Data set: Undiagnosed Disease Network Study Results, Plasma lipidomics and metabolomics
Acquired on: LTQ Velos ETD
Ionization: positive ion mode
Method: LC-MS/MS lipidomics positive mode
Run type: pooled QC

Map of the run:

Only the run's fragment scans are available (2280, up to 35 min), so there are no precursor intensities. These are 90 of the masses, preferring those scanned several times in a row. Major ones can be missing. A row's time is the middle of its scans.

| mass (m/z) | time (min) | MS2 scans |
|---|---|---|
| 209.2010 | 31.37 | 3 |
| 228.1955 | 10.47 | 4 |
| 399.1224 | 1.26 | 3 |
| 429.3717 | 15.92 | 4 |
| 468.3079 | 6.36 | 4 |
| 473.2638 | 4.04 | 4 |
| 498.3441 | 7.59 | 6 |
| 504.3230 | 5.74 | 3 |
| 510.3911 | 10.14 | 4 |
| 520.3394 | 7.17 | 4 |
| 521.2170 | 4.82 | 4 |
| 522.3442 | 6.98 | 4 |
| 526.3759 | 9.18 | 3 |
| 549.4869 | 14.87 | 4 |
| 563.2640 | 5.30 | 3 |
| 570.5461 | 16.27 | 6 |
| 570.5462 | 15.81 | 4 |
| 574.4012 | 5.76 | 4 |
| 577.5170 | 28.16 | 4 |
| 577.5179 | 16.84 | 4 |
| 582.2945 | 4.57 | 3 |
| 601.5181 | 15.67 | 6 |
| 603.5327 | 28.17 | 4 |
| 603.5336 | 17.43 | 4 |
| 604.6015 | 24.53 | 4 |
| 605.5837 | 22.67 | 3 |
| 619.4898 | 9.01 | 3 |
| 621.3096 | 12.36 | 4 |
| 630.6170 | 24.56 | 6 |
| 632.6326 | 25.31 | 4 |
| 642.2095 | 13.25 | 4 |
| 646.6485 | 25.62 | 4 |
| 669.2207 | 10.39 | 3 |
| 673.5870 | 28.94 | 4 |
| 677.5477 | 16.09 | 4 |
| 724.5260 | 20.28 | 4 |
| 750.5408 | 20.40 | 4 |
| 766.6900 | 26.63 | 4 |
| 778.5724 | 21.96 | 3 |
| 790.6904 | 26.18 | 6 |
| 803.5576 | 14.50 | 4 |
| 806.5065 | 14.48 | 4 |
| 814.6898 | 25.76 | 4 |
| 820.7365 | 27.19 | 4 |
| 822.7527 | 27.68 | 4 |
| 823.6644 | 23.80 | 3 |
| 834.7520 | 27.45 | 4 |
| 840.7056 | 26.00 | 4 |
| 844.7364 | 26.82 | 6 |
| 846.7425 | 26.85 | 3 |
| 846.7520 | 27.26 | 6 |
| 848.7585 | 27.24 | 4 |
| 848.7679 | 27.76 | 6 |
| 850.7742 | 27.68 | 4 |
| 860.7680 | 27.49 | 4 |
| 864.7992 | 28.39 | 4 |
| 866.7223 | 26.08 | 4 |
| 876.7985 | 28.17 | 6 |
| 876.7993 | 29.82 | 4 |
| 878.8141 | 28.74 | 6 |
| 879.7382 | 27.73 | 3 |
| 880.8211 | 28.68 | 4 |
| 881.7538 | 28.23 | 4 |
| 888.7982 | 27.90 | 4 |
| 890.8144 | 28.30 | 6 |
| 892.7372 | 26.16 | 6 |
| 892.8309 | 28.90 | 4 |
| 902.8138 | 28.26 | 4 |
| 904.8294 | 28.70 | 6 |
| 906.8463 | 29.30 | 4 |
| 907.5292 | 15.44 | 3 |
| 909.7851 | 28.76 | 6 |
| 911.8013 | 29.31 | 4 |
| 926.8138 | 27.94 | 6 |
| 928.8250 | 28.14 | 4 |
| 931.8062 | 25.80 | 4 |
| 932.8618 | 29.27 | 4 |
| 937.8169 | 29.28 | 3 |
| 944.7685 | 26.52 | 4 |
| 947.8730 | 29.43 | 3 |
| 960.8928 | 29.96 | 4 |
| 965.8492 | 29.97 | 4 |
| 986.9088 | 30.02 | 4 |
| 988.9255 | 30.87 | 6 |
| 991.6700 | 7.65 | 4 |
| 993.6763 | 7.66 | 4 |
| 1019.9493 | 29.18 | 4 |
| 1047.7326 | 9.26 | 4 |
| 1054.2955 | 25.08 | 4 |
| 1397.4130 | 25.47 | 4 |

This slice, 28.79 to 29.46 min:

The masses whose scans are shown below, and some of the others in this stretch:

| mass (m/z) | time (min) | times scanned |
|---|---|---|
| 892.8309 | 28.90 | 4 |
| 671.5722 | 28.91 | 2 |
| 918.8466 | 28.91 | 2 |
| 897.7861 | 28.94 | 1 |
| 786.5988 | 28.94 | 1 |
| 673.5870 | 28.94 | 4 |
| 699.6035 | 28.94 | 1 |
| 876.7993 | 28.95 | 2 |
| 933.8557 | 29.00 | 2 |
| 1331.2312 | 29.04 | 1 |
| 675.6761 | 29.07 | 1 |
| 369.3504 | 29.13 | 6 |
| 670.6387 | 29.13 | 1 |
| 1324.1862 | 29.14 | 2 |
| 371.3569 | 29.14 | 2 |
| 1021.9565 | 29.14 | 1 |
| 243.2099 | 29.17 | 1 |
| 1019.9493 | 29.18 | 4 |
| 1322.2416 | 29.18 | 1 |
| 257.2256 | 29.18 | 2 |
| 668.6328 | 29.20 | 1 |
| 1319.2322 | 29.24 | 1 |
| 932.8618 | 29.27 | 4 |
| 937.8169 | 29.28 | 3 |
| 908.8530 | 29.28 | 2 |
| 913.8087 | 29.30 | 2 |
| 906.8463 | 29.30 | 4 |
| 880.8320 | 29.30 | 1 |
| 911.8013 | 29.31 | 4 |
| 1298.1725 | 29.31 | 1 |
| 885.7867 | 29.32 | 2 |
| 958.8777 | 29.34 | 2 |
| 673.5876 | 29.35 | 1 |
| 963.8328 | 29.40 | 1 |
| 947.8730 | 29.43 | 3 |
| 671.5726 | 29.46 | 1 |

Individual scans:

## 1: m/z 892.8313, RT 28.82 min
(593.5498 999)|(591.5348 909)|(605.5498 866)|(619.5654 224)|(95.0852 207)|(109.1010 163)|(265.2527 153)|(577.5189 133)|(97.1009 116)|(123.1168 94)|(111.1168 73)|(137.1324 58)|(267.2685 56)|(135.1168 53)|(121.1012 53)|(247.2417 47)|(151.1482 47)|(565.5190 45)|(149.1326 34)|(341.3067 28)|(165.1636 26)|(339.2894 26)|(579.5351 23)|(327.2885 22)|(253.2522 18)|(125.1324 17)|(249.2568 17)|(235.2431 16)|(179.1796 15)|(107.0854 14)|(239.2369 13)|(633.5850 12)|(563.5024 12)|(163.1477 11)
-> Lipid: TG 53:1 (C56H106O6, [M+NH4]+).
Fragment ions:
- 619.5654 C40H75O4+
- 605.5498 C39H73O4+
- 593.5498 C38H73O4+
- 591.5348 C38H71O4+
- 577.5189 C37H69O4+
- 565.5190 C36H69O4+
- 267.2685 C18H35O+
- 265.2527 C18H33O+
- 247.2417 C18H31+
- 151.1482 C11H19+
- 137.1324 C10H17+
- 135.1168 C10H15+
- 123.1168 C9H15+
- 121.1012 C9H13+
- 111.1168 C8H15+
- 109.1010 C8H13+
- 97.1009 C7H13+
- 95.0852 C7H11+

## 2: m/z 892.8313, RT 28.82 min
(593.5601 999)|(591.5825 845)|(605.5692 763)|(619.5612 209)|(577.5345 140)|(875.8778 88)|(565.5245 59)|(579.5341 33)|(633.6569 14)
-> Ion formula C56H110NO6+; adduct and structure open. This scan alone may not settle the call.

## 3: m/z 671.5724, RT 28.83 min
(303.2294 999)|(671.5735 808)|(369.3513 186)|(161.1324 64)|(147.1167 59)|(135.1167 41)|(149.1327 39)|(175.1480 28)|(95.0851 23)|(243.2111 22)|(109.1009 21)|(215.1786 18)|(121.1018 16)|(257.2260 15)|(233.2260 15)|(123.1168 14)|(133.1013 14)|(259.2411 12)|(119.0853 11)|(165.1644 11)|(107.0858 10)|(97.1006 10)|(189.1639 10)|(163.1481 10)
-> C45H76O2, [M+Na]+: CE 18:2 or an isomer (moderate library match). The chain is known only by its carbons and double bonds.
Fragment ions:
- 671.5735 C45H76NaO2+ (precursor)
- 369.3513 C27H45+
- 303.2294 C18H32NaO2+
- 259.2411 C19H31+
- 165.1644 C12H21+
- 161.1324 C12H17+
- 121.1018 C9H13+

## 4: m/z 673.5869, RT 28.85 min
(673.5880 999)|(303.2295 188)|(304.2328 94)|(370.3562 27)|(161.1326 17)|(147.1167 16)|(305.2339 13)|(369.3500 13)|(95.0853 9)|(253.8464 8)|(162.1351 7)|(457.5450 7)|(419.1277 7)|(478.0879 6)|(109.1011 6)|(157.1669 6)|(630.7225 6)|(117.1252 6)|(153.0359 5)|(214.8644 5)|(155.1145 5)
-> Likely formula C45H78O2 ([M+Na]+, ion C45H78NaO2+). (p = 0.76). Class: Steroids and steroid derivatives. This scan alone may not settle the call.
Fragment ions:
- 673.5880 C45H78NaO2+ (precursor)
- 303.2295 C18H32NaO2+
- 161.1326 C12H17+
- 147.1167 C11H15+
- 95.0853 C7H11+

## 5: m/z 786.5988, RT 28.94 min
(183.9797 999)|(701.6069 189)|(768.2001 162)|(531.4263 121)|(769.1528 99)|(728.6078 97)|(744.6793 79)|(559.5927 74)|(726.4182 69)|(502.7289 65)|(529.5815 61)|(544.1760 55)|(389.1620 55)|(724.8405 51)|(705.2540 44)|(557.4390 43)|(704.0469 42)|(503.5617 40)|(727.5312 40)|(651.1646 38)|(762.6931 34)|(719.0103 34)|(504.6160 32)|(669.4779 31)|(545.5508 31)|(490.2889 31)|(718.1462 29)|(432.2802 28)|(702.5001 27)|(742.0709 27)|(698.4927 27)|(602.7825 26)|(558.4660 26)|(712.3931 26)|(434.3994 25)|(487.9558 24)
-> Ion formula probably C44H85NO8P+. (p = 0.76)

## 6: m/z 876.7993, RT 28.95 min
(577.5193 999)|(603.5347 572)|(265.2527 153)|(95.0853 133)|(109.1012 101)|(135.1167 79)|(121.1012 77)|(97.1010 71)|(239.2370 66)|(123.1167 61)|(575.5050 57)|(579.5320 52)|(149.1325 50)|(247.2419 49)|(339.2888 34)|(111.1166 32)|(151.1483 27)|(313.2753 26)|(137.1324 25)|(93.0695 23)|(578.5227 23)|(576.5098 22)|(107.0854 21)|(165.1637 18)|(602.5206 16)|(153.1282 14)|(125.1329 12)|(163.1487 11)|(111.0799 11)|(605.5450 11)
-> [M+NH4]+ of TG 52:2, C55H102O6 (rule-based lipid annotation).
Fragment ions:
- 603.5347 C39H71O4+
- 579.5320 C37H71O4+
- 577.5193 C37H69O4+
- 575.5050 C37H67O4+
- 265.2527 C18H33O+
- 247.2419 C18H31+
- 239.2370 C16H31O+
- 149.1325 C11H17+
- 135.1167 C10H15+
- 123.1167 C9H15+
- 121.1012 C9H13+
- 109.1012 C8H13+
- 97.1010 C7H13+
- 95.0853 C7H11+

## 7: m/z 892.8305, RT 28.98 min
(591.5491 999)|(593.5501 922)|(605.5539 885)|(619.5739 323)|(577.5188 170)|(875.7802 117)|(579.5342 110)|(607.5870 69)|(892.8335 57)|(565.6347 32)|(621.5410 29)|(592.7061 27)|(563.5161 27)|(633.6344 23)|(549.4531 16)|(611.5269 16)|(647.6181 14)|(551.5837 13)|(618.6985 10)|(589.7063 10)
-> [M+NH4]+ of TG 53:1, C56H106O6 (rule-based lipid annotation).
Fragment ions:
- 892.8335 C56H110NO6+ (precursor)
- 593.5501 C38H73O4+
- 579.5342 C37H71O4+
- 577.5188 C37H69O4+

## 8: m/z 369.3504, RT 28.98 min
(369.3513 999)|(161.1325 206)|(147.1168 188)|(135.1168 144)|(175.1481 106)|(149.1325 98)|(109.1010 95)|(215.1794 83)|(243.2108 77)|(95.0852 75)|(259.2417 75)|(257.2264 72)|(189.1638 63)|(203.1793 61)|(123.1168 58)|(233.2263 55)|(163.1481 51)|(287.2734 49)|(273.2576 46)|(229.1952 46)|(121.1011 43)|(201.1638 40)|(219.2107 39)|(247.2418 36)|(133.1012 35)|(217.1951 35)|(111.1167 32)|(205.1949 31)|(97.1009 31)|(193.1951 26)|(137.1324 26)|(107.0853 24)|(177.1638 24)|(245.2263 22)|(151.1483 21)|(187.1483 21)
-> Ion formula C27H45+; adduct and structure open. (p = 1.00). Class: Steroids and steroid derivatives.
Fragment ions:
- 369.3513 C27H45+ (precursor)
- 287.2734 C21H35+ (loss of C6H10)
- 273.2576 C20H33+ (loss of C7H12)
- 259.2417 C19H31+
- 257.2264 C19H29+
- 247.2418 C18H31+
- 245.2263 C18H29+
- 243.2108 C18H27+
- 233.2263 C17H29+
- 229.1952 C17H25+
- 219.2107 C16H27+
- 217.1951 C16H25+
- 215.1794 C16H23+
- 205.1949 C15H25+
- 203.1793 C15H23+
- 201.1638 C15H21+
- 193.1951 C14H25+
- 189.1638 C14H21+
- 187.1483 C14H19+
- 177.1638 C13H21+
- 175.1481 C13H19+
- 163.1481 C12H19+
- 161.1325 C12H17+
- 151.1483 C11H19+
- 149.1325 C11H17+
- 147.1168 C11H15+
- 137.1324 C10H17+
- 135.1168 C10H15+
- 133.1012 C10H13+
- 123.1168 C9H15+
- 121.1011 C9H13+
- 111.1167 C8H15+
- 109.1010 C8H13+
- 107.0853 C8H11+
- 97.1009 C7H13+
- 95.0852 C7H11+

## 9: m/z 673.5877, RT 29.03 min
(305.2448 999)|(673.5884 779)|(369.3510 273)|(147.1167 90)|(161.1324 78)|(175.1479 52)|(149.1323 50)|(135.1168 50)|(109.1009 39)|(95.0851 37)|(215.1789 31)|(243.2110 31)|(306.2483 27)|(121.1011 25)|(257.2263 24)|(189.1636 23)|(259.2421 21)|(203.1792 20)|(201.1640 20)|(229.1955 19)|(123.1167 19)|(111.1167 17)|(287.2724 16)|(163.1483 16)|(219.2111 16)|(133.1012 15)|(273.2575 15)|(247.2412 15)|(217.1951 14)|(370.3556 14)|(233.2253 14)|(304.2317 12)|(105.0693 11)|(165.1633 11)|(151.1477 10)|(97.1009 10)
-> Likely formula C45H78O2 ([M+Na]+, ion C45H78NaO2+). (p = 0.97). Class: Steroids and steroid derivatives.
Fragment ions:
- 673.5884 C45H78NaO2+ (precursor)
- 369.3510 C27H45+
- 305.2448 C18H34NaO2+
- 175.1479 C13H19+
- 161.1324 C12H17+
- 149.1323 C11H17+
- 147.1167 C11H15+
- 135.1168 C10H15+

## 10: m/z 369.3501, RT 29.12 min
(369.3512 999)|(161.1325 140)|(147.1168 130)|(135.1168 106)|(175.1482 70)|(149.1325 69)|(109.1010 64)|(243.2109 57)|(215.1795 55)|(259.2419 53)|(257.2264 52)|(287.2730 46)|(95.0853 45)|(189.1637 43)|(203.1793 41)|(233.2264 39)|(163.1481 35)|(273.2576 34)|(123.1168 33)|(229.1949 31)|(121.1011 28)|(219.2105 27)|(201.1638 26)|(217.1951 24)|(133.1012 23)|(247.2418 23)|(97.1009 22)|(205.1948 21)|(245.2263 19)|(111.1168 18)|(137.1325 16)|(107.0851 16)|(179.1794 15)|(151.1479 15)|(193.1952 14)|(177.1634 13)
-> Ion formula C27H45+; adduct and structure open. (p = 1.00). Class: Steroids and steroid derivatives.
Fragment ions:
- 369.3512 C27H45+ (precursor)
- 287.2730 C21H35+ (loss of C6H10)
- 273.2576 C20H33+ (loss of C7H12)
- 259.2419 C19H31+
- 257.2264 C19H29+
- 247.2418 C18H31+
- 245.2263 C18H29+
- 243.2109 C18H27+
- 233.2264 C17H29+
- 229.1949 C17H25+
- 219.2105 C16H27+
- 217.1951 C16H25+
- 215.1795 C16H23+
- 205.1948 C15H25+
- 203.1793 C15H23+
- 201.1638 C15H21+
- 193.1952 C14H25+
- 189.1637 C14H21+
- 179.1794 C13H23+
- 177.1634 C13H21+
- 175.1482 C13H19+
- 163.1481 C12H19+
- 161.1325 C12H17+
- 151.1479 C11H19+
- 149.1325 C11H17+
- 147.1168 C11H15+
- 137.1325 C10H17+
- 135.1168 C10H15+
- 133.1012 C10H13+
- 123.1168 C9H15+
- 121.1011 C9H13+
- 111.1168 C8H15+
- 109.1010 C8H13+
- 107.0851 C8H11+
- 97.1009 C7H13+
- 95.0853 C7H11+

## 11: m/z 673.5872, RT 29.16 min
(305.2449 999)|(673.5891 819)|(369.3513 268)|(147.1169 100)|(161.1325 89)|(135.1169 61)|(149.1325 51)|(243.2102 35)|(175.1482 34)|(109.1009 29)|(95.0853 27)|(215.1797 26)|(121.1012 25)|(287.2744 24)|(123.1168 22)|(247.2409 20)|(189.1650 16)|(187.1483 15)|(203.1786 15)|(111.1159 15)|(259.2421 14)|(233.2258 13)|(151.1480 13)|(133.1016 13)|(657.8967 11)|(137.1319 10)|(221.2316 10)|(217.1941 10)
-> Likely formula C45H78O2 ([M+Na]+, ion C45H78NaO2+). (p = 0.96). Class: Steroids and steroid derivatives.
Fragment ions:
- 673.5891 C45H78NaO2+ (precursor)
- 369.3513 C27H45+
- 305.2449 C18H34NaO2+
- 161.1325 C12H17+
- 149.1325 C11H17+
- 147.1169 C11H15+
- 135.1169 C10H15+

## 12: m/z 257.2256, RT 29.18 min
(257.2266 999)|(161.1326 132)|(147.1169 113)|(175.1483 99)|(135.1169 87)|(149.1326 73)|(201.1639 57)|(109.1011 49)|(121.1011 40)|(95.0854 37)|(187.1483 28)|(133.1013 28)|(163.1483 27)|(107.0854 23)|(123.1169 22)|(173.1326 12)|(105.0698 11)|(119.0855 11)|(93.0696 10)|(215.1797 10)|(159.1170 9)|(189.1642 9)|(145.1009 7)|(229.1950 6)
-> Ion formula C19H29+; adduct and structure open. (p = 1.00). Class: Steroids and steroid derivatives.
Fragment ions:
- 257.2266 C19H29+ (precursor)
- 229.1950 C17H25+ (loss of C2H4)
- 215.1797 C16H23+ (loss of C3H6)
- 201.1639 C15H21+ (loss of C4H8)
- 189.1642 C14H21+ (loss of C5H8)
- 187.1483 C14H19+ (loss of C5H10)
- 175.1483 C13H19+ (loss of C6H10)
- 173.1326 C13H17+ (loss of C6H12)
- 163.1483 C12H19+ (loss of C7H10)
- 161.1326 C12H17+ (loss of C7H12)
- 159.1170 C12H15+ (loss of C7H14)
- 149.1326 C11H17+
- 147.1169 C11H15+
- 145.1009 C11H13+
- 135.1169 C10H15+
- 133.1013 C10H13+
- 123.1169 C9H15+
- 121.1011 C9H13+
- 119.0855 C9H11+
- 109.1011 C8H13+
- 107.0854 C8H11+
- 105.0698 C8H9+
- 95.0854 C7H11+
- 93.0696 C7H9+

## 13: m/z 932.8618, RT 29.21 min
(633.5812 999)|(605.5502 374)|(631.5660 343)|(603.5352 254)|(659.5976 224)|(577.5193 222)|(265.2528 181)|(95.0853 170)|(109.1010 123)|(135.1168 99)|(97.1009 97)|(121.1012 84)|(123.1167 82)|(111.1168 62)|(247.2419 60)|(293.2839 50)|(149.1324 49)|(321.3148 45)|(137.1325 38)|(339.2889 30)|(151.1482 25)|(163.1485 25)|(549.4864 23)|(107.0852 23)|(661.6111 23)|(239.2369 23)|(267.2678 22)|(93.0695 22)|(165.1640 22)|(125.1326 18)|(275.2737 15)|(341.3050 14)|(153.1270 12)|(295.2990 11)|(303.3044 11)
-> triacylglycerol; TG 56:2; C59H110O6; [M+NH4]+.
Fragment ions:
- 659.5976 C43H79O4+
- 633.5812 C41H77O4+
- 631.5660 C41H75O4+
- 605.5502 C39H73O4+
- 603.5352 C39H71O4+
- 577.5193 C37H69O4+
- 321.3148 C22H41O+
- 293.2839 C20H37O+
- 265.2528 C18H33O+
- 247.2419 C18H31+
- 149.1324 C11H17+
- 135.1168 C10H15+
- 123.1167 C9H15+
- 121.1012 C9H13+
- 111.1168 C8H15+
- 109.1010 C8H13+
- 97.1009 C7H13+
- 95.0853 C7H11+

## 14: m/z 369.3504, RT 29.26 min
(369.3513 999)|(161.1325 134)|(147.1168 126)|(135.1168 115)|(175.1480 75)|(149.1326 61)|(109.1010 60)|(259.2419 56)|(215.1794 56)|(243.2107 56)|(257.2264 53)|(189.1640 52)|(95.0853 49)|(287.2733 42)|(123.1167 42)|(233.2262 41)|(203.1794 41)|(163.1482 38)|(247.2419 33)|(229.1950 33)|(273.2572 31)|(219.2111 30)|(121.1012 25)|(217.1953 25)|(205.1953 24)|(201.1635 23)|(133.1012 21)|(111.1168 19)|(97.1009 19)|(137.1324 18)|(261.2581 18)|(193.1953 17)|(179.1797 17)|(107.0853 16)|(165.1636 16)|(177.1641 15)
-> Ion formula C27H45+; adduct and structure open. (p = 1.00). Class: Steroids and steroid derivatives. May be an in-source fragment.
Fragment ions:
- 369.3513 C27H45+ (precursor)
- 287.2733 C21H35+ (loss of C6H10)
- 273.2572 C20H33+ (loss of C7H12)
- 261.2581 C19H33+
- 259.2419 C19H31+
- 257.2264 C19H29+
- 247.2419 C18H31+
- 243.2107 C18H27+
- 233.2262 C17H29+
- 229.1950 C17H25+
- 219.2111 C16H27+
- 217.1953 C16H25+
- 215.1794 C16H23+
- 205.1953 C15H25+
- 203.1794 C15H23+
- 201.1635 C15H21+
- 193.1953 C14H25+
- 189.1640 C14H21+
- 179.1797 C13H23+
- 177.1641 C13H21+
- 175.1480 C13H19+
- 165.1636 C12H21+
- 163.1482 C12H19+
- 161.1325 C12H17+
- 149.1326 C11H17+
- 147.1168 C11H15+
- 137.1324 C10H17+
- 135.1168 C10H15+
- 133.1012 C10H13+
- 123.1167 C9H15+
- 121.1012 C9H13+
- 111.1168 C8H15+
- 109.1010 C8H13+
- 107.0853 C8H11+
- 97.1009 C7H13+
- 95.0853 C7H11+

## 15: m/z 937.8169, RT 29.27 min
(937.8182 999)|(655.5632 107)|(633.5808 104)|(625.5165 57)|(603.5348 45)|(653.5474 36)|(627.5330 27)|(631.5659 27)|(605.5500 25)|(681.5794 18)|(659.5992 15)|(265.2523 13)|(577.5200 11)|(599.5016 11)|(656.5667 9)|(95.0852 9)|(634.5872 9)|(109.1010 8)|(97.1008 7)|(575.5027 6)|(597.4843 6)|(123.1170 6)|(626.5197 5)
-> Appears at about the same time as scan 13, and together they fit one molecule, C59H110O6, as [M+NH4]+ there and [M+Na]+ here. So this ion is probably C59H110NaO6+.
Fragment ions:
- 937.8182 C59H110NaO6+ (precursor)
- 681.5794 C43H78NaO4+
- 659.5992 C43H79O4+
- 653.5474 C41H74NaO4+
- 631.5659 C41H75O4+
- 625.5165 C39H70NaO4+
- 603.5348 C39H71O4+
- 597.4843 C37H66NaO4+
- 577.5200 C37H69O4+
- 265.2523 C18H33O+
- 123.1170 C9H15+
- 109.1010 C8H13+
- 97.1008 C7H13+
- 95.0852 C7H11+

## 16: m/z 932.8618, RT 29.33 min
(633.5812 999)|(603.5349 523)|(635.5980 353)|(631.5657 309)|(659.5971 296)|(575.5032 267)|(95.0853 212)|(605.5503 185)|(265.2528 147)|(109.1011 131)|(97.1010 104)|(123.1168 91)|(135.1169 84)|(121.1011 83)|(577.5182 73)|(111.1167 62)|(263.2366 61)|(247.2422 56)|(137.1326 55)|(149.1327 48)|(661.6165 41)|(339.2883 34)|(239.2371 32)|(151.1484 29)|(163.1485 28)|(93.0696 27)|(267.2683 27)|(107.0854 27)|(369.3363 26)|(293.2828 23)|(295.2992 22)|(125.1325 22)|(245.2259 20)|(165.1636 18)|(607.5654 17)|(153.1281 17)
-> triacylglycerol; TG 56:2; C59H110O6; [M+NH4]+.
Fragment ions:
- 659.5971 C43H79O4+
- 635.5980 C41H79O4+
- 633.5812 C41H77O4+
- 631.5657 C41H75O4+
- 605.5503 C39H73O4+
- 603.5349 C39H71O4+
- 577.5182 C37H69O4+
- 575.5032 C37H67O4+
- 265.2528 C18H33O+
- 263.2366 C18H31O+
- 247.2422 C18H31+
- 149.1327 C11H17+
- 137.1326 C10H17+
- 135.1169 C10H15+
- 123.1168 C9H15+
- 121.1011 C9H13+
- 111.1167 C8H15+
- 109.1011 C8H13+
- 97.1010 C7H13+
- 95.0853 C7H11+

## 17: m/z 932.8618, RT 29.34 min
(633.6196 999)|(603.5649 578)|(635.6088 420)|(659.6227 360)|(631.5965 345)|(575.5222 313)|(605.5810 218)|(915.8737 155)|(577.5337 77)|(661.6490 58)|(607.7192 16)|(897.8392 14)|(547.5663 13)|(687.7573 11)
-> Ion formula probably C59H114NO6+.

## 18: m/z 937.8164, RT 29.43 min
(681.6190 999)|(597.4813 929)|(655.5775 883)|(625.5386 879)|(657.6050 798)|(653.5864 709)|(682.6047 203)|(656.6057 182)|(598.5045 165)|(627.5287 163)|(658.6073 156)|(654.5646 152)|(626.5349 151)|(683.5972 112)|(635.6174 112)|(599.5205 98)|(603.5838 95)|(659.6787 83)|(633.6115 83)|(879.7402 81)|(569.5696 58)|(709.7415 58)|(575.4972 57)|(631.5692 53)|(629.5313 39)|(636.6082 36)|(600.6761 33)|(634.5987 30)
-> This mass peaks at the same time as that of scan 13, and together they fit one molecule, C59H110O6, as [M+NH4]+ there and [M+Na]+ here. That would make the ion C59H110NaO6+.
Fragment ions:
- 879.7402 C55H100NaO6+ (loss of C4H10)
- 709.7415 C47H97O3+
- 681.6190 C46H81O3+
- 657.6050 C40H81O6+

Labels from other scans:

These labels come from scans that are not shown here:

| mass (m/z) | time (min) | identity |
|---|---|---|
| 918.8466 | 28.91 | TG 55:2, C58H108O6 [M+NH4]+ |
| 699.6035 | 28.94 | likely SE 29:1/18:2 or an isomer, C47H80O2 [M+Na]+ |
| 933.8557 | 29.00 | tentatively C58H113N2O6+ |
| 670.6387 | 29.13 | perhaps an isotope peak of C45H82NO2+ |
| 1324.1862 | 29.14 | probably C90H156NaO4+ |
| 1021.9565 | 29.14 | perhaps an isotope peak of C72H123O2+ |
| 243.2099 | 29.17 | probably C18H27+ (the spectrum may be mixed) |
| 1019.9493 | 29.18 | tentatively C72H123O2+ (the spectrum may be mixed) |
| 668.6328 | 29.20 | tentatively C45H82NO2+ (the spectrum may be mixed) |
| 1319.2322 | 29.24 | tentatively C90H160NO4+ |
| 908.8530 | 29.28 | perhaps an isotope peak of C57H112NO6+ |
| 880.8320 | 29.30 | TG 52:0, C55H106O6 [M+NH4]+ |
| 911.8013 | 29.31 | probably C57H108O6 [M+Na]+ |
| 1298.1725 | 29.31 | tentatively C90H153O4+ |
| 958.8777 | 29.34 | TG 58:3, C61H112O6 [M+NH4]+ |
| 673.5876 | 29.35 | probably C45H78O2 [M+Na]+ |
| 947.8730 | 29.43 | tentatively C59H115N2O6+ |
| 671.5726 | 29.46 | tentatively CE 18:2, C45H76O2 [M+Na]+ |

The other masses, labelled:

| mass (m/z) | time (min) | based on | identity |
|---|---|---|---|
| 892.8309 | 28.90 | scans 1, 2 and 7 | TG 53:1, C56H106O6 [M+NH4]+ |
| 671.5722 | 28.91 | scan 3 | tentatively CE 18:2 or an isomer, C45H76O2 [M+Na]+ |
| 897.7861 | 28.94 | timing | probably [M+Na]+ of the molecule that gives 892.8309 (TG 53:1) |
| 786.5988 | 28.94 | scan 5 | tentatively C44H85NO8P+ |
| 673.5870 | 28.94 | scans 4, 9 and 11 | probably C45H78O2 [M+Na]+ |
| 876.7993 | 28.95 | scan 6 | TG 52:2, C55H102O6 [M+NH4]+ |
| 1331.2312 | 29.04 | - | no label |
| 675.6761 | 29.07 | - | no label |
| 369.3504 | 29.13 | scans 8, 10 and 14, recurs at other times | C27H45+ (perhaps background, or a peak's tail) |
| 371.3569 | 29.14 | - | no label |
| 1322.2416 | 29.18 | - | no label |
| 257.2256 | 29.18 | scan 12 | C19H29+ |
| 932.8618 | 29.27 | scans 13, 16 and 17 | TG 56:2, C59H110O6 [M+NH4]+ |
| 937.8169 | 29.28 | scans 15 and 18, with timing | probably [M+Na]+ of the molecule that gives 932.8618 (TG 56:2) |
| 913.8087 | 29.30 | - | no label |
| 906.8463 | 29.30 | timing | probably [M+NH4]+ of the molecule that gives 911.8013 (C57H108O6) |
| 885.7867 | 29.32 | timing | probably [M+Na]+ of the molecule that gives 880.8320 (TG 52:0) |
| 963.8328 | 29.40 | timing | probably [M+Na]+ of the molecule that gives 958.8777 (TG 58:3) |

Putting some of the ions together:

- At 28.90 min, 2 masses probably come from one molecule, TG 53:1 (C56H106O6): 892.8309 [M+NH4]+ and 897.7861 [M+Na]+.
- At 29.27 min, 2 masses probably come from one molecule, TG 56:2 (C59H110O6): 932.8618 [M+NH4]+ and 937.8169 [M+Na]+.
- At 29.30 min, 2 masses probably come from one molecule, TG 52:0 (C55H106O6): 880.8320 [M+NH4]+ and 885.7867 [M+Na]+.
- At 29.31 min, 2 masses probably come from one molecule, C57H108O6: 911.8013 [M+Na]+ and 906.8463 [M+NH4]+.
- At 29.34 min, 2 masses probably come from one molecule, TG 58:3 (C61H112O6): 958.8777 [M+NH4]+ and 963.8328 [M+Na]+.